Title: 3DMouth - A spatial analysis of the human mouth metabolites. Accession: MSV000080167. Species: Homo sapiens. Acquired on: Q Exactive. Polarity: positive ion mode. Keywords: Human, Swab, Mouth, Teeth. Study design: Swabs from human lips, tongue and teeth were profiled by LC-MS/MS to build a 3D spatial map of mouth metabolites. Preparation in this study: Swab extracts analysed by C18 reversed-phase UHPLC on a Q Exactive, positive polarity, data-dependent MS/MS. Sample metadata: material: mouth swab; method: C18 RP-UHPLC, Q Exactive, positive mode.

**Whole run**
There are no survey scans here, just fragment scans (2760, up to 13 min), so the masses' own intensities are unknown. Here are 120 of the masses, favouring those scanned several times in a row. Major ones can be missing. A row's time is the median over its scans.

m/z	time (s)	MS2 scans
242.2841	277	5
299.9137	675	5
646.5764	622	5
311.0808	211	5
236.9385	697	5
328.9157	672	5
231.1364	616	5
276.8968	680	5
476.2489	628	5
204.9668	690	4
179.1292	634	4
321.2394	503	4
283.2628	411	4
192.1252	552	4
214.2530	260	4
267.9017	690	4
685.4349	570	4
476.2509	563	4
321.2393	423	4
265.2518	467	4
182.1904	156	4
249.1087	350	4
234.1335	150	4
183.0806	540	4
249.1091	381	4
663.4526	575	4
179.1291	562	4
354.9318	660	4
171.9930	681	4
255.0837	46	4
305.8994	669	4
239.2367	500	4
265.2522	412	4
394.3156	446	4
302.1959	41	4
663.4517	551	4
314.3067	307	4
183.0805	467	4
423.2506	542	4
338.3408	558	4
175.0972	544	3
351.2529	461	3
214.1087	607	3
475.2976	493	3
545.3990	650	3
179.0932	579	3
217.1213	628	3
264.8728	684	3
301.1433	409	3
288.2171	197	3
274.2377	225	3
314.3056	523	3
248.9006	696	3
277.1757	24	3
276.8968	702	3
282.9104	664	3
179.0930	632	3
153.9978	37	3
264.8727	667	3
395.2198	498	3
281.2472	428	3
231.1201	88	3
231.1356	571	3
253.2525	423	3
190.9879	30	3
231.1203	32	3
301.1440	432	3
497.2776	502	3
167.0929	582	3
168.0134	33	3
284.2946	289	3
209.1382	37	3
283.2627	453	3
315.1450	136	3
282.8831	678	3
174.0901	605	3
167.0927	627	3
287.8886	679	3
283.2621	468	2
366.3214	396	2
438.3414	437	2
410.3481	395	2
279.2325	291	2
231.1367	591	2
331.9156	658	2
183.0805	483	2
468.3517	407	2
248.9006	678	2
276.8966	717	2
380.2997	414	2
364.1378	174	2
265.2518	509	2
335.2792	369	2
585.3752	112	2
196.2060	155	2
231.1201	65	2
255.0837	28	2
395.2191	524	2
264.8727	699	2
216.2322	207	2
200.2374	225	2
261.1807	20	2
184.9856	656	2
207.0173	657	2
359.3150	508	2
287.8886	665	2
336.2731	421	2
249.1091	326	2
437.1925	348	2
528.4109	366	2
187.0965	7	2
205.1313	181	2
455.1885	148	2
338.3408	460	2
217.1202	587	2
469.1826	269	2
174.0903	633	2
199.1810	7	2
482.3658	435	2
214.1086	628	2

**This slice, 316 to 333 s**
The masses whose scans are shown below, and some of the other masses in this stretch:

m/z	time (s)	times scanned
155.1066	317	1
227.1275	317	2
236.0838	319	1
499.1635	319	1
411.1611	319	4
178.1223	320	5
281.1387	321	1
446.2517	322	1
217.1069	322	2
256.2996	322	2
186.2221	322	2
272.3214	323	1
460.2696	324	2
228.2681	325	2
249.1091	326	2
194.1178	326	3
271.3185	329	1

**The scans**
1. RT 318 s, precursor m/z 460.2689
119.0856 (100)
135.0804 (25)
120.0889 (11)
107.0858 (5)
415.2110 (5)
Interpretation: Ion formula probably C26H38NO6+. A better scan would help confirm this. Confidence 0.75.

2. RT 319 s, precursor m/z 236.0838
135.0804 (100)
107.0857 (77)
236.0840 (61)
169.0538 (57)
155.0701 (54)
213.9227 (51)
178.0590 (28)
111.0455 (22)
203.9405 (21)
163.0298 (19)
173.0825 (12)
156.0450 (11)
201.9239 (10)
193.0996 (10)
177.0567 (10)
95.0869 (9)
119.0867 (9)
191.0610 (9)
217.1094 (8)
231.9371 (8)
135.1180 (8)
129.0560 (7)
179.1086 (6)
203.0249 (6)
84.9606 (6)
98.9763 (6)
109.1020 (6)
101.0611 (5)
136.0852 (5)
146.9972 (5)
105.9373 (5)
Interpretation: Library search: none. Ranked ion formulas (unconfirmed): C12H15NO2P+, score 0.68. Top candidate: [M+H]+ of C12H14NO2P. Low-mass fragments fit 135.1180 C10H15+, 119.0867 C9H11+, 109.1020 C8H13+, 95.0869 C7H11+.

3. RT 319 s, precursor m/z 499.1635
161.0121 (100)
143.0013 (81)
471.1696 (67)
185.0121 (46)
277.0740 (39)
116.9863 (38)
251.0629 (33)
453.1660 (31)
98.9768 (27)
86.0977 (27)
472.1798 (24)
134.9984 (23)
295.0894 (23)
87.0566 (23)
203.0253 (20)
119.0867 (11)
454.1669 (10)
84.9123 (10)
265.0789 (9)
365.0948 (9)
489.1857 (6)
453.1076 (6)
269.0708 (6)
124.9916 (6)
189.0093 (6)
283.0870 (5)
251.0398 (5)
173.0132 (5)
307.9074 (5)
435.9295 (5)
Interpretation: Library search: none. Formula: undetermined. Losses from the precursor: CO to 471.1696. Low-mass fragments fit 119.0867 C9H11+, 87.0566 C3H7N2O+, 86.0977 C5H12N+. Possible markers: 86.0977 (leucine or isoleucine immonium).

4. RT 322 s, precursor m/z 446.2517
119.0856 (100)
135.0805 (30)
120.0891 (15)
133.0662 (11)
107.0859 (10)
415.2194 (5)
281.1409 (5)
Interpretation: C25H36NO6+; most likely C25H32O6 as [M+NH4]+. No structure assigned. Confidence 0.89.
Structure candidates for C25H32O6 [M+NH4]+, most likely first:
  Cc1ccc(C2OC(C(O)CO)C3OC(c4ccc(C)c(C)c4)OC(C)C3O2)cc1C, p=0.13
  Cc1ccc(C2OC3COC(c4ccc(C(C)C)cc4)OC3C(C(O)CO)O2)cc1C, p=0.09
  Cc1ccc(C2OCC3OC(c4ccc(C(C)C)cc4)OC(C(O)CO)C3O2)cc1C, p=0.05
  not listed, p=0.73

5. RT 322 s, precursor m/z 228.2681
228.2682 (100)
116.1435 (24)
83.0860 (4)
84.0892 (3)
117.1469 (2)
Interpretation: Fragments: 116.1435 C7H18N+, 83.0860 C6H11+. Ion formula C15H34N+; adduct and structure open. Confidence 0.98. Likely class: Organonitrogen compounds.

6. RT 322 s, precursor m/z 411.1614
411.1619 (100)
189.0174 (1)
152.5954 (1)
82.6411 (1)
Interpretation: Ion formula probably C18H28NaO9+. Another ion of the same compound would help confirm this.

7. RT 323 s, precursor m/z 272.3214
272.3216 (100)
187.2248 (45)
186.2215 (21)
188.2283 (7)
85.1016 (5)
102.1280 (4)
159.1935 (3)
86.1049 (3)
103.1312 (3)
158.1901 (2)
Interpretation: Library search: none. Formula: undetermined.

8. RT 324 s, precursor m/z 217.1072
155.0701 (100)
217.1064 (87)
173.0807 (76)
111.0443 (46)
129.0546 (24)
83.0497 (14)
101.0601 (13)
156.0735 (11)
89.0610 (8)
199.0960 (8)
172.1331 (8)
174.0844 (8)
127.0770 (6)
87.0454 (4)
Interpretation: Peaks explained: 173.0807 C8H13O4+, 155.0701 C8H11O3+, 129.0546 C6H9O3+, 111.0443 C6H7O2+, 101.0601 C5H9O2+, 83.0497 C5H7O+. Ion formula C10H17O5+; adduct and structure open. Confidence 0.99.

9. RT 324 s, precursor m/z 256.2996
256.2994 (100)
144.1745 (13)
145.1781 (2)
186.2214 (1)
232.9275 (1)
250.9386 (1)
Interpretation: Assigned ions: 186.2214 C12H28N+, 144.1745 C9H22N+. Ion formula C17H38N+; adduct and structure open. Confidence 1.00.

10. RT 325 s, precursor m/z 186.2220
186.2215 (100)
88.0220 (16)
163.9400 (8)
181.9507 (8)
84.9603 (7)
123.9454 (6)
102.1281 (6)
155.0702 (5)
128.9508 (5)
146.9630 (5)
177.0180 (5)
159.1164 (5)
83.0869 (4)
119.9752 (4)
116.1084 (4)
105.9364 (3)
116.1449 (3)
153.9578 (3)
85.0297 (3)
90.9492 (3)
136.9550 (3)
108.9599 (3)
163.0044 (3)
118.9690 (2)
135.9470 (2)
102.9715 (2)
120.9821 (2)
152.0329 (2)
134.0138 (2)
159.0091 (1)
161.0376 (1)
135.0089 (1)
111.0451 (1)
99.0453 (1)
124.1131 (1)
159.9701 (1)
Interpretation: Ion formula probably C12H28N+. May be an in-source fragment.

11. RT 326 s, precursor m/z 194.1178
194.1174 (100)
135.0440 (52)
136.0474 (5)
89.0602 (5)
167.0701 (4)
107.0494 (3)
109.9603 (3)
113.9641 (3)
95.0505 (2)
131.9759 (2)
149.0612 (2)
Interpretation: Assigned product ions: 135.0440 C8H7O2+, 107.0494 C7H7O+. Ion formula C11H16NO2+; adduct and structure open. Confidence 0.99.

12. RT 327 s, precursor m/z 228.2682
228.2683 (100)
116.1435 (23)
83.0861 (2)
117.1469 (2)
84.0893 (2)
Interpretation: Ion formula C15H34N+; adduct and structure open. Confidence 0.98. Likely class: Organonitrogen compounds.

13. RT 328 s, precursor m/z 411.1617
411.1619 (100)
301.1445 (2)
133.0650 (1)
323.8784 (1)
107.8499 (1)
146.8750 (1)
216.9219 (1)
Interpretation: [M+Na]+ of C18H28O9; best candidate, uncertain: 1,4,7,14,17-pentaoxacyclotricosane-8,13,18,23-tetrone, O=C1CCCCC(=O)OCCOC(=O)CCCCC(=O)OCCOCCO1. Another ion of the same compound would help confirm this. Confidence 0.54.

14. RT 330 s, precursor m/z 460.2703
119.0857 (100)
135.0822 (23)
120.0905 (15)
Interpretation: Ion formula probably C26H38NO6+. A better scan would help confirm this. Confidence 0.69.

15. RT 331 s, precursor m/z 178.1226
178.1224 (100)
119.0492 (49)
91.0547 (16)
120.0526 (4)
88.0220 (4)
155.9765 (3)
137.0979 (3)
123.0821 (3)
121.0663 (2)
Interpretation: Assigned product ions: 137.0979 C9H13O+, 123.0821 C8H11O+, 121.0663 C8H9O+, 119.0492 C8H7O+, 91.0547 C7H7+. Ion formula C11H16NO+; adduct and structure open. Confidence 1.00.

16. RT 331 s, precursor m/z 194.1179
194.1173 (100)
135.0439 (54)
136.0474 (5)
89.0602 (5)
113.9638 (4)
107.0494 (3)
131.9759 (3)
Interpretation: Ion formula C11H16NO2+; adduct and structure open. Confidence 0.99.

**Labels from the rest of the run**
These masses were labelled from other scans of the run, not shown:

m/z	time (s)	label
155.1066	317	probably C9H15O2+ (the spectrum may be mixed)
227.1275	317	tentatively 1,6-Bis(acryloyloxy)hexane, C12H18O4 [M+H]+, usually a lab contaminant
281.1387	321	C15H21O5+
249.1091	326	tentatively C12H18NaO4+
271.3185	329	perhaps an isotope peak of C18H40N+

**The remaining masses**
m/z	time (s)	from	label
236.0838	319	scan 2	no label
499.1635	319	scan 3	no label
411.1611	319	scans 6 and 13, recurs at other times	tentatively 1,4,7,14,17-pentaoxacyclotricosane-8,13,18,23-tetrone, C18H28O9 [M+Na]+, usually a lab contaminant (perhaps background, or a peak's tail)
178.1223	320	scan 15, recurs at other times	C11H16NO+ (perhaps background, or a peak's tail)
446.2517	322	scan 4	probably C25H32O6 [M+NH4]+
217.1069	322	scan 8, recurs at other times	C10H17O5+ (perhaps background, or a peak's tail)
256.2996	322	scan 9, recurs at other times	C17H38N+ (perhaps background, or a peak's tail)
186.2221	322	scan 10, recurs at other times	tentatively C12H28N+ (perhaps background, or a peak's tail)
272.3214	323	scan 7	no label
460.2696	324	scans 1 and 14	tentatively C26H38NO6+
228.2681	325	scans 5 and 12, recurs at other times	C15H34N+ (perhaps background, or a peak's tail)
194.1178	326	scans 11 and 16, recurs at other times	C11H16NO2+ (perhaps background, or a peak's tail)